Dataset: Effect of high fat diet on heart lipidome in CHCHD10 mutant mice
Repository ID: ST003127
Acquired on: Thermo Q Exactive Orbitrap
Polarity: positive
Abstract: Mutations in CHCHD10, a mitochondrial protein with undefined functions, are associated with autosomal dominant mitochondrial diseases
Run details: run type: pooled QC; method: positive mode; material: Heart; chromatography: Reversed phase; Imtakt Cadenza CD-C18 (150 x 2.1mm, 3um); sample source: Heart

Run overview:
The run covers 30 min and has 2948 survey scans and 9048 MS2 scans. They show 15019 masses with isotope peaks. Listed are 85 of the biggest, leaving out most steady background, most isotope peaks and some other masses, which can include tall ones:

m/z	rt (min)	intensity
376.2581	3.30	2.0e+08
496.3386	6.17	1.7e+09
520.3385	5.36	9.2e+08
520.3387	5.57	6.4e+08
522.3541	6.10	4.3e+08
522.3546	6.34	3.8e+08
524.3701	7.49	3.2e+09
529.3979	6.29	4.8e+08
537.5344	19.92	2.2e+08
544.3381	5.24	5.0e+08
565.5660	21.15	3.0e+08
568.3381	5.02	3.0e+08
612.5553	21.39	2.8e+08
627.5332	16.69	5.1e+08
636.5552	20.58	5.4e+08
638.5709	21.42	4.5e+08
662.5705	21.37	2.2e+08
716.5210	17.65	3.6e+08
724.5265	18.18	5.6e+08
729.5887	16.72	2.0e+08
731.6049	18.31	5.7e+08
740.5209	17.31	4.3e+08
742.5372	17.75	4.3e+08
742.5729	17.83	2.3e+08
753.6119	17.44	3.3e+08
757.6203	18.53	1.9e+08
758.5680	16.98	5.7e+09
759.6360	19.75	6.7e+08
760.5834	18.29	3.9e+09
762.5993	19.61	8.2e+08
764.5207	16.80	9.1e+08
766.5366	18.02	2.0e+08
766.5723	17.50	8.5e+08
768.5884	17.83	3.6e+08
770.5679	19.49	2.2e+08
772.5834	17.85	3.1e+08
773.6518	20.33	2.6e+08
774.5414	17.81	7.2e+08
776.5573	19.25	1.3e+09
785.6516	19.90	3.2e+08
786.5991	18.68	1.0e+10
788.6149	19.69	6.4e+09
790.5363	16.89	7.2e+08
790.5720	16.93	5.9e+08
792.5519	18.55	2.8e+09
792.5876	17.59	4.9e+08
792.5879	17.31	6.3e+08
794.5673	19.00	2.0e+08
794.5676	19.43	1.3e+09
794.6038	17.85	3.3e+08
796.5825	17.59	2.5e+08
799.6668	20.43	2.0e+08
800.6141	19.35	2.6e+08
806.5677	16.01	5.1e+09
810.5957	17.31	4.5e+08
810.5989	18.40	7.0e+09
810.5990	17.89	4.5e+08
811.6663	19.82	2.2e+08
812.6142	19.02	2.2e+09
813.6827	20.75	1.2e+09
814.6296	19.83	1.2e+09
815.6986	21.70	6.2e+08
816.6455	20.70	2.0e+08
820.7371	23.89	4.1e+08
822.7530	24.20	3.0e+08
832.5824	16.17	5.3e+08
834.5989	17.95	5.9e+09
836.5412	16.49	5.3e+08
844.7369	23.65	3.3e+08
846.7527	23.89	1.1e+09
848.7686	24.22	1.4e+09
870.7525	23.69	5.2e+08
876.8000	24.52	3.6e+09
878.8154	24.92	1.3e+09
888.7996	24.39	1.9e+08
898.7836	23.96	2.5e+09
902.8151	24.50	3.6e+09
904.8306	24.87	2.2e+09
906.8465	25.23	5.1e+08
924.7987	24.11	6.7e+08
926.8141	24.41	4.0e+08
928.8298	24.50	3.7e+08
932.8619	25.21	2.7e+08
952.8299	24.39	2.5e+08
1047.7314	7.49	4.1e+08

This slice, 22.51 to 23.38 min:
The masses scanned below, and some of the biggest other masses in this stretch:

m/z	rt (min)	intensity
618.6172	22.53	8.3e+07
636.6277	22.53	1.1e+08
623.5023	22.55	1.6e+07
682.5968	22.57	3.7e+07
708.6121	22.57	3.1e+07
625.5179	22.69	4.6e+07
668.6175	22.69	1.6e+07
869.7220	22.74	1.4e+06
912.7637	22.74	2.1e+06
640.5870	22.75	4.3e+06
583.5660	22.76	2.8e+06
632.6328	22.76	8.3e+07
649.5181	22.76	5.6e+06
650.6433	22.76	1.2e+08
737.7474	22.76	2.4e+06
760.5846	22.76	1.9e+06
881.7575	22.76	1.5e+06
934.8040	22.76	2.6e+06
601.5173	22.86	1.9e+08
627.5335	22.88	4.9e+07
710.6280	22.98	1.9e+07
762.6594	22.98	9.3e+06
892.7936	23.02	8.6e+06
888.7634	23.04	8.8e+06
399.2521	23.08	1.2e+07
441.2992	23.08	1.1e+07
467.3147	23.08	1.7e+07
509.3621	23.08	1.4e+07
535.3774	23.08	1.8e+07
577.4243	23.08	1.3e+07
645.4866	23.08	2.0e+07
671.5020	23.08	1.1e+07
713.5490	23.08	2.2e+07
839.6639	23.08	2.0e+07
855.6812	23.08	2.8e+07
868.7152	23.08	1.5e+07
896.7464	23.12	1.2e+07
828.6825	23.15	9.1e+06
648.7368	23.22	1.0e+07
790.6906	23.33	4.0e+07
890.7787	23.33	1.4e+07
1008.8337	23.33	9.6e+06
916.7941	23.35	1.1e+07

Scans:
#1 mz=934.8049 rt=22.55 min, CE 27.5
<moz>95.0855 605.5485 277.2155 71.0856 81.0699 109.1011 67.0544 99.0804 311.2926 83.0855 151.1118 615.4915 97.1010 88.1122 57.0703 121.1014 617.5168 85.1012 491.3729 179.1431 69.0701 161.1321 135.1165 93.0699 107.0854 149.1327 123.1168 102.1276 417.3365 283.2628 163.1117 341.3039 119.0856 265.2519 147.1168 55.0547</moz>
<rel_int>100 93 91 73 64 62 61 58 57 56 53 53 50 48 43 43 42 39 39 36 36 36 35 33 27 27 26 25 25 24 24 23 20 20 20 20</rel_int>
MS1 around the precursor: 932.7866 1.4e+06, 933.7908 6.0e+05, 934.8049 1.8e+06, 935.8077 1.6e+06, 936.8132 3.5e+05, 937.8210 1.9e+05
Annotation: Small ions: 163.1117 C11H15O+, 161.1321 C12H17+, 151.1118 C10H15O+, 149.1327 C11H17+, 147.1168 C11H15+, 135.1165 C10H15+, 123.1168 C9H15+, 121.1014 C9H13+, 119.0856 C9H11+, 109.1011 C8H13+, 107.0854 C8H11+, 102.1276 C6H16N+, 99.0804 C6H11O+, 97.1010 C7H13+, 95.0855 C7H11+, 93.0699 C7H9+, 88.1122 C5H14N+, 85.1012 C6H13+, 83.0855 C6H11+, 81.0699 C6H9+, 71.0856 C5H11+, 69.0701 C5H9+, 67.0544 C5H7+, 57.0703 C4H9+, 55.0547 C4H7+.

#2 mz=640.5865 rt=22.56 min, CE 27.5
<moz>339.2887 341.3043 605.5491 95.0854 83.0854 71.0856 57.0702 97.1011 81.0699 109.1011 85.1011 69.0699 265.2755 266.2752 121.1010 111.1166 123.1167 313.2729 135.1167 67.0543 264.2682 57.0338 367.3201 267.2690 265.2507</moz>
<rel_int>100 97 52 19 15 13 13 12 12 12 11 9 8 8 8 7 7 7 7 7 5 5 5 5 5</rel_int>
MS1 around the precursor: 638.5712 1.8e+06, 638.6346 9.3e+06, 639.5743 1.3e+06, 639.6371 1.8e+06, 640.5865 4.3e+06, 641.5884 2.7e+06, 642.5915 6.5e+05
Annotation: Fragments are those of a diacylglycerol. Mass fits DG 18:0_18:1, C39H74O5, as [M+NH4]+.
Fragment ions:
57.0338 = C3H5O+
57.0702 = C4H9+
67.0543 = C5H7+
69.0699 = C5H9+
71.0856 = C5H11+
81.0699 = C6H9+
83.0854 = C6H11+
85.1011 = C6H13+
95.0854 = C7H11+
97.1011 = C7H13+
109.1011 = C8H13+
111.1166 = C8H15+
121.1010 = C9H13+
123.1167 = C9H15+
135.1167 = C10H15+
264.2682 = C18H34N+
313.2729 = C19H37O3+
339.2887 = C21H39O3+
341.3043 = C21H41O3+
367.3201 = C23H43O3+
605.5491 = C39H73O4+ (H2O + NH3 lost)

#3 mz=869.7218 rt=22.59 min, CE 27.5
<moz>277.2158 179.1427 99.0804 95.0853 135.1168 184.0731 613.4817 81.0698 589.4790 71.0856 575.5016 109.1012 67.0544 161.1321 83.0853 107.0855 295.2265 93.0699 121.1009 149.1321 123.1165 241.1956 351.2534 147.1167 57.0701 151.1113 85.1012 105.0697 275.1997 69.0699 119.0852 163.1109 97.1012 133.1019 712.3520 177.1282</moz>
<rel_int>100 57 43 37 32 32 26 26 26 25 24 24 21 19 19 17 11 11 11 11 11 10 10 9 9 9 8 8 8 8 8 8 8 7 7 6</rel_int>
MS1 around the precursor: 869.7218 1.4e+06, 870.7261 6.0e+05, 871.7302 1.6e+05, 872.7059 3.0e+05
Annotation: Small ions: 161.1321 C12H17+, 151.1113 C10H15O+, 149.1321 C11H17+, 147.1167 C11H15+, 135.1168 C10H15+, 123.1165 C9H15+, 121.1009 C9H13+, 119.0852 C9H11+, 109.1012 C8H13+, 107.0855 C8H11+, 105.0697 C8H9+, 99.0804 C6H11O+, 97.1012 C7H13+, 95.0853 C7H11+, 93.0699 C7H9+, 85.1012 C6H13+, 83.0853 C6H11+, 81.0698 C6H9+, 71.0856 C5H11+, 69.0699 C5H9+, 67.0544 C5H7+, 57.0701 C4H9+.

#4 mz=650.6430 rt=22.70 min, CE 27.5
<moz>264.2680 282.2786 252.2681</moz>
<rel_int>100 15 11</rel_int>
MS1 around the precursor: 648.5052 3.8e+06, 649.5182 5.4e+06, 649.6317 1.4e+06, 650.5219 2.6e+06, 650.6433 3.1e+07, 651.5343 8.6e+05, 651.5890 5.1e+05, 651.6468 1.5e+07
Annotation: ceramide; Cer 18:1;O2/24:0; C42H83NO3; [M+H]+.
Fragment ions:
252.2681 = C17H34N+
264.2680 = C18H34N+
282.2786 = C18H36NO+

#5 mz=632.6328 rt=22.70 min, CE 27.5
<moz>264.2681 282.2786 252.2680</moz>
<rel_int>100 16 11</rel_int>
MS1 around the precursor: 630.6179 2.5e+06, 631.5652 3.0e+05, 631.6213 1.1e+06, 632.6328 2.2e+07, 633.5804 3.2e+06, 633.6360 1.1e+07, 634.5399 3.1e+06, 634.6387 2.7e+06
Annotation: Level 3: Cer 18:1;O2/24:0 | C42H83NO3 | [M+H-H2O]+. Double-bond positions are not determined.
Fragment ions:
252.2680 = C17H34N+
264.2681 = C18H34N+
282.2786 = C18H36NO+

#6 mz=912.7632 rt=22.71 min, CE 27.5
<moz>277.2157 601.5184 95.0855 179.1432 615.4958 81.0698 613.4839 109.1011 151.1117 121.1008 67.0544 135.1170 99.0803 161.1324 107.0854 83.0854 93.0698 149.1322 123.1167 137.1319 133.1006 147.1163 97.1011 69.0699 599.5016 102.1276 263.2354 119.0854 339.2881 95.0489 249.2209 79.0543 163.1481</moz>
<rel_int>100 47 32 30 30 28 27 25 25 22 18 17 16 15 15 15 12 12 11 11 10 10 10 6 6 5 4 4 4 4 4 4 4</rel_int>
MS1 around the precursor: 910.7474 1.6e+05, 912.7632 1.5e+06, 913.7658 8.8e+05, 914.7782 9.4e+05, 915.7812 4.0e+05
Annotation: Best ion formula, uncertain: C57H102NO7+.
Fragment ions:
67.0544 = C5H7+
69.0699 = C5H9+
79.0543 = C6H7+
81.0698 = C6H9+
83.0854 = C6H11+
93.0698 = C7H9+
95.0489 = C6H7O+
95.0855 = C7H11+
97.1011 = C7H13+
99.0803 = C6H11O+
107.0854 = C8H11+
109.1011 = C8H13+
119.0854 = C9H11+
121.1008 = C9H13+
123.1167 = C9H15+
133.1006 = C10H13+
135.1170 = C10H15+
137.1319 = C10H17+
147.1163 = C11H15+
149.1322 = C11H17+
151.1117 = C10H15O+
161.1324 = C12H17+
163.1481 = C12H19+
179.1432 = C12H19O+
249.2209 = C17H29O+
277.2157 = C18H29O2+
339.2881 = C21H39O3+
599.5016 = C39H67O4+
601.5184 = C39H69O4+
613.4839 = C39H65O5+
615.4958 = C39H67O5+

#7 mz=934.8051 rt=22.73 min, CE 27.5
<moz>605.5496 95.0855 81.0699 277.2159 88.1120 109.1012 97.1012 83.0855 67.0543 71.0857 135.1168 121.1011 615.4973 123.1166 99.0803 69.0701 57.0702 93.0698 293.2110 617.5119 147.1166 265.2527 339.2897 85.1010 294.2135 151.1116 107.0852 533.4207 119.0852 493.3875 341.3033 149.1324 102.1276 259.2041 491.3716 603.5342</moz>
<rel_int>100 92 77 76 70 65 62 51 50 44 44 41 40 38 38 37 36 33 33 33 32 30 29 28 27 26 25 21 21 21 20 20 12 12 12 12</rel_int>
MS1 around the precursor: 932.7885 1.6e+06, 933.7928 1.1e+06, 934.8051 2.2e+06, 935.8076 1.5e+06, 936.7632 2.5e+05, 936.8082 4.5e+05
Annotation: Small ions: 151.1116 C10H15O+, 149.1324 C11H17+, 147.1166 C11H15+, 135.1168 C10H15+, 123.1166 C9H15+, 121.1011 C9H13+, 119.0852 C9H11+, 109.1012 C8H13+, 107.0852 C8H11+, 102.1276 C6H16N+, 99.0803 C6H11O+, 97.1012 C7H13+, 95.0855 C7H11+, 93.0698 C7H9+, 88.1120 C5H14N+, 85.1010 C6H13+, 83.0855 C6H11+, 81.0699 C6H9+, 71.0857 C5H11+, 69.0701 C5H9+, 67.0543 C5H7+, 57.0702 C4H9+.

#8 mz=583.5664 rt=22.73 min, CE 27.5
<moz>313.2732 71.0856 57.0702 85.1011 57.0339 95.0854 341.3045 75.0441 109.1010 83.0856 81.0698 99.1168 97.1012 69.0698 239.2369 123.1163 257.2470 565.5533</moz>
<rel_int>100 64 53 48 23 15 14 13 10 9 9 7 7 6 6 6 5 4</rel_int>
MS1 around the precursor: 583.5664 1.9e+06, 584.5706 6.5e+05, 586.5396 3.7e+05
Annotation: Ion formula C37H75O4+; adduct and structure open. Estimated probability 1.00. Likely class: Glycerolipids.
Fragment ions:
57.0339 = C3H5O+
57.0702 = C4H9+
69.0698 = C5H9+
71.0856 = C5H11+
75.0441 = C3H7O2+
81.0698 = C6H9+
83.0856 = C6H11+
85.1011 = C6H13+
95.0854 = C7H11+
97.1012 = C7H13+
99.1168 = C7H15+
109.1010 = C8H13+
123.1163 = C9H15+
239.2369 = C16H31O+
257.2470 = C16H33O2+
313.2732 = C19H37O3+
341.3045 = C21H41O3+
565.5533 = C37H73O3+ (H2O lost)

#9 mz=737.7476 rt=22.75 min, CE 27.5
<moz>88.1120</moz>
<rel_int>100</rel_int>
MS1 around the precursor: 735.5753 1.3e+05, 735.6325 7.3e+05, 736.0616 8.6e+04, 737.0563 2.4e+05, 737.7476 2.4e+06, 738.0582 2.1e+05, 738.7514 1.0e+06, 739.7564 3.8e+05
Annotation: Best formula C47H96N2O3 as [M+H]+; not identified further.
Fragment ions:
88.1120 = C5H14N+

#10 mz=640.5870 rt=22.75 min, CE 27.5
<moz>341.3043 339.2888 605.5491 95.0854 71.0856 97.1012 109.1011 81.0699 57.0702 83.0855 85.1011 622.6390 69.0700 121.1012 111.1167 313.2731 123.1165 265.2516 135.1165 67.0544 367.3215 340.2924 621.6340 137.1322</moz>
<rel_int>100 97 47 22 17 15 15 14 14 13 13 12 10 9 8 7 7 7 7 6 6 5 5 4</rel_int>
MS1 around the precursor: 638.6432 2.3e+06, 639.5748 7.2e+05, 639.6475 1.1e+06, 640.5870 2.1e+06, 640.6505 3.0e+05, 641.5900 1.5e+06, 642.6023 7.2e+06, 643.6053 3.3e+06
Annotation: [M+NH4]+ of DG 18:0_18:1, C39H74O5 (rule-based lipid annotation).
Fragment ions:
57.0702 = C4H9+
67.0544 = C5H7+
69.0700 = C5H9+
71.0856 = C5H11+
81.0699 = C6H9+
83.0855 = C6H11+
85.1011 = C6H13+
95.0854 = C7H11+
97.1012 = C7H13+
109.1011 = C8H13+
111.1167 = C8H15+
121.1012 = C9H13+
123.1165 = C9H15+
135.1165 = C10H15+
137.1322 = C10H17+
265.2516 = C18H33O+
313.2731 = C19H37O3+
339.2888 = C21H39O3+
341.3043 = C21H41O3+
367.3215 = C23H43O3+
605.5491 = C39H73O4+ (H2O + NH3 lost)

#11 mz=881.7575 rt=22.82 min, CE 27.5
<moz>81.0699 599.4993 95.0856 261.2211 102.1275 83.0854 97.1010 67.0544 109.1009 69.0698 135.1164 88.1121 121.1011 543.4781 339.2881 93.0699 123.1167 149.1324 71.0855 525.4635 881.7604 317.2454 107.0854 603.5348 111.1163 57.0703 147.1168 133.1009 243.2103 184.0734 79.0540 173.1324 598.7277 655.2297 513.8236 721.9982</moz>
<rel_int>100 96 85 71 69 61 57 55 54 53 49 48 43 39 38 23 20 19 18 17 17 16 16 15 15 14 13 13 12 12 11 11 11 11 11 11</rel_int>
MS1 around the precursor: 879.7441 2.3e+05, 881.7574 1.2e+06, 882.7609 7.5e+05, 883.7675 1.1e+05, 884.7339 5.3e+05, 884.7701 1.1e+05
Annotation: Best ion formula, uncertain: C55H102NaO6+.
Fragment ions:
57.0703 = C4H9+
67.0544 = C5H7+
69.0698 = C5H9+
71.0855 = C5H11+
79.0540 = C6H7+
81.0699 = C6H9+
83.0854 = C6H11+
93.0699 = C7H9+
95.0856 = C7H11+
97.1010 = C7H13+
107.0854 = C8H11+
109.1009 = C8H13+
111.1163 = C8H15+
121.1011 = C9H13+
123.1167 = C9H15+
133.1009 = C10H13+
135.1164 = C10H15+
147.1168 = C11H15+
149.1324 = C11H17+
173.1324 = C13H17+
243.2103 = C18H27+
261.2211 = C18H29O+
317.2454 = C19H34NaO2+
339.2881 = C21H39O3+
525.4635 = C34H62NaO2+
543.4781 = C36H63O3+
599.4993 = C37H68NaO4+
603.5348 = C39H71O4+
881.7604 = C55H102NaO6+ precursor

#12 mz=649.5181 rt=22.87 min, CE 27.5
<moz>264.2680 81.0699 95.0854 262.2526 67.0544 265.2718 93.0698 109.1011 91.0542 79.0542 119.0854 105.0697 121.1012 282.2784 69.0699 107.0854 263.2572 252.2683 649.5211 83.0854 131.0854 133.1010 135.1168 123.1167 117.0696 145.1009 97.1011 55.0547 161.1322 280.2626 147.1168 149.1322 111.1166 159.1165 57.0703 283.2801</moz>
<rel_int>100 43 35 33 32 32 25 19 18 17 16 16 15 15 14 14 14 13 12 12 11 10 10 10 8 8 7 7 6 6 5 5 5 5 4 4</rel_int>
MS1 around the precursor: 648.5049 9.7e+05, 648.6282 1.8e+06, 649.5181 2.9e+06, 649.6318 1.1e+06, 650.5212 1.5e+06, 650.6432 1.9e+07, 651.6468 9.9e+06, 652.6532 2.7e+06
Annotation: Best ion formula, uncertain: C41H70NaO4+. This ion alone may not settle the call. Estimated probability 0.77.
Fragment ions:
55.0547 = C4H7+
57.0703 = C4H9+
67.0544 = C5H7+
69.0699 = C5H9+
79.0542 = C6H7+
81.0699 = C6H9+
83.0854 = C6H11+
91.0542 = C7H7+
93.0698 = C7H9+
95.0854 = C7H11+
97.1011 = C7H13+
105.0697 = C8H9+
107.0854 = C8H11+
109.1011 = C8H13+
111.1166 = C8H15+
117.0696 = C9H9+
119.0854 = C9H11+
121.1012 = C9H13+
123.1167 = C9H15+
131.0854 = C10H11+
133.1010 = C10H13+
135.1168 = C10H15+
145.1009 = C11H13+
147.1168 = C11H15+
149.1322 = C11H17+
159.1165 = C12H15+
161.1322 = C12H17+
649.5211 = C41H70NaO4+ precursor

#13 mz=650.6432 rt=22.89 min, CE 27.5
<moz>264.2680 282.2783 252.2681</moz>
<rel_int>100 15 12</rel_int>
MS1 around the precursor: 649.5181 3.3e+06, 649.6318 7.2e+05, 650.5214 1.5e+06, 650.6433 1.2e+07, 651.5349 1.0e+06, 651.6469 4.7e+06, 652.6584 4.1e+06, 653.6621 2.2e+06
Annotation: Lipid: Cer 18:1;O2/24:0 (C42H83NO3, [M+H]+).
Fragment ions:
252.2681 = C17H34N+
264.2680 = C18H34N+
282.2783 = C18H36NO+

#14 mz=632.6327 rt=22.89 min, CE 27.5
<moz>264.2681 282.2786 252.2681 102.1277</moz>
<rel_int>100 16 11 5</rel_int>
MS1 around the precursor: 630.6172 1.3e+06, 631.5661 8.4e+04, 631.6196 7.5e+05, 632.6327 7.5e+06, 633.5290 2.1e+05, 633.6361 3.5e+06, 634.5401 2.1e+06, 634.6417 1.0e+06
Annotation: Level 3: Cer 18:1;O2/24:0 | C42H83NO3 | [M+H-H2O]+.
Fragment ions:
102.1277 = C6H16N+
252.2681 = C17H34N+
264.2681 = C18H34N+
282.2786 = C18H36NO+

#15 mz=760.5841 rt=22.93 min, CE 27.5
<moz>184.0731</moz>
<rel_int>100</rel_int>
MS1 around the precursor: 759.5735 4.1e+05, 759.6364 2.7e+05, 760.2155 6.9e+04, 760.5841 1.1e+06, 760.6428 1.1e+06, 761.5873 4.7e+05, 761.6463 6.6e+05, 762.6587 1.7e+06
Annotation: Likely formula C42H82NO8P ([M+H]+, ion C42H83NO8P+). Estimated probability 0.92. Likely class: Glycerophospholipids.

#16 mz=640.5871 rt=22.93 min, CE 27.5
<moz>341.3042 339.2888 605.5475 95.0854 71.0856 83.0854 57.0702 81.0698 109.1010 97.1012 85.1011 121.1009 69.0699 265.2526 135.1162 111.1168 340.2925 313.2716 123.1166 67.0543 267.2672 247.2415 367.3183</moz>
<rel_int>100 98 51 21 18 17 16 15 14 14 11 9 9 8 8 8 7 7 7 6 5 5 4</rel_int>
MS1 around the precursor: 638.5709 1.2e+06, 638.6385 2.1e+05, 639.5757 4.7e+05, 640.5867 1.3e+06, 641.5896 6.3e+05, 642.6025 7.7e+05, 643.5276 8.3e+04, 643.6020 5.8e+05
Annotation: The fragments point to diacylglycerol: DG 18:0_18:1, C39H74O5, [M+NH4]+.
Fragment ions:
57.0702 = C4H9+
67.0543 = C5H7+
69.0699 = C5H9+
71.0856 = C5H11+
81.0698 = C6H9+
83.0854 = C6H11+
85.1011 = C6H13+
95.0854 = C7H11+
97.1012 = C7H13+
109.1010 = C8H13+
111.1168 = C8H15+
121.1009 = C9H13+
123.1166 = C9H15+
135.1162 = C10H15+
247.2415 = C18H31+
265.2526 = C18H33O+
267.2672 = C18H35O+
339.2888 = C21H39O3+
341.3042 = C21H41O3+
605.5475 = C39H73O4+ (H2O + NH3 lost)

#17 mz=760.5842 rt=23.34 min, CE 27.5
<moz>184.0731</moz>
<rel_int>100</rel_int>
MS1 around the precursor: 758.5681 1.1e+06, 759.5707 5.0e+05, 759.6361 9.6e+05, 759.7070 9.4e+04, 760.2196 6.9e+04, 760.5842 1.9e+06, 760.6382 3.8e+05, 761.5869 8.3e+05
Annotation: Probably PC 34:1, C42H82NO8P, as [M+H]+. Estimated probability 0.89.

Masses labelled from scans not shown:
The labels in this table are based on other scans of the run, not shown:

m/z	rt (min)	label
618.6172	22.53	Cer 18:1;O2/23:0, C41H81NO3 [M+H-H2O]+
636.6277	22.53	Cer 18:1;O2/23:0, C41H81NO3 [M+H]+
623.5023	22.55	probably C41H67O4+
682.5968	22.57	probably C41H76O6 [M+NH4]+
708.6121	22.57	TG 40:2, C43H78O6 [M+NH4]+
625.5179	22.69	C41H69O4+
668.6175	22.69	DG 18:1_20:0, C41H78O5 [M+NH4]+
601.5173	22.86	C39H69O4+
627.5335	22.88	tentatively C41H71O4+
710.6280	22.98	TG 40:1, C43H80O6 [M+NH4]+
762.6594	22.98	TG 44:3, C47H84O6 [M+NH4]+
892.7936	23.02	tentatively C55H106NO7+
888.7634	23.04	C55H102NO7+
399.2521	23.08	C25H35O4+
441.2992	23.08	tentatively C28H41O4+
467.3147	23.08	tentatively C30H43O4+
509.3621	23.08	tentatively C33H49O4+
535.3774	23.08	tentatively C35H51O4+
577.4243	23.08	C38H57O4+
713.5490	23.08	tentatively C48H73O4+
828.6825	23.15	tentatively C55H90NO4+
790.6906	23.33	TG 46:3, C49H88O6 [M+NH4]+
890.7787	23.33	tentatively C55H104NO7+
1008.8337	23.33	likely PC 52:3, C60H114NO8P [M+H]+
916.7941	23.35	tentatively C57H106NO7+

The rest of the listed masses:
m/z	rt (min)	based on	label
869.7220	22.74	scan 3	unlabelled
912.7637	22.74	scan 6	tentatively C57H102NO7+
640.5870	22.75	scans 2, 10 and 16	DG 18:0_18:1, C39H74O5 [M+NH4]+
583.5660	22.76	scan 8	C37H75O4+
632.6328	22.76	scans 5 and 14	Cer 18:1;O2/24:0, C42H83NO3 [M+H-H2O]+
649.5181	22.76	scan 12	tentatively C41H70NaO4+
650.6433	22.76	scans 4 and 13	Cer 18:1;O2/24:0, C42H83NO3 [M+H]+
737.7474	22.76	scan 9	probably C47H96N2O3 [M+H]+
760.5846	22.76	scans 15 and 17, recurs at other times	likely PC 34:1, C42H82NO8P [M+H]+ (perhaps background, or a peak's tail)
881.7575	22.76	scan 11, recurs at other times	tentatively C55H102NaO6+ (perhaps background, or a peak's tail)
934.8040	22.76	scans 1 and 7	unlabelled
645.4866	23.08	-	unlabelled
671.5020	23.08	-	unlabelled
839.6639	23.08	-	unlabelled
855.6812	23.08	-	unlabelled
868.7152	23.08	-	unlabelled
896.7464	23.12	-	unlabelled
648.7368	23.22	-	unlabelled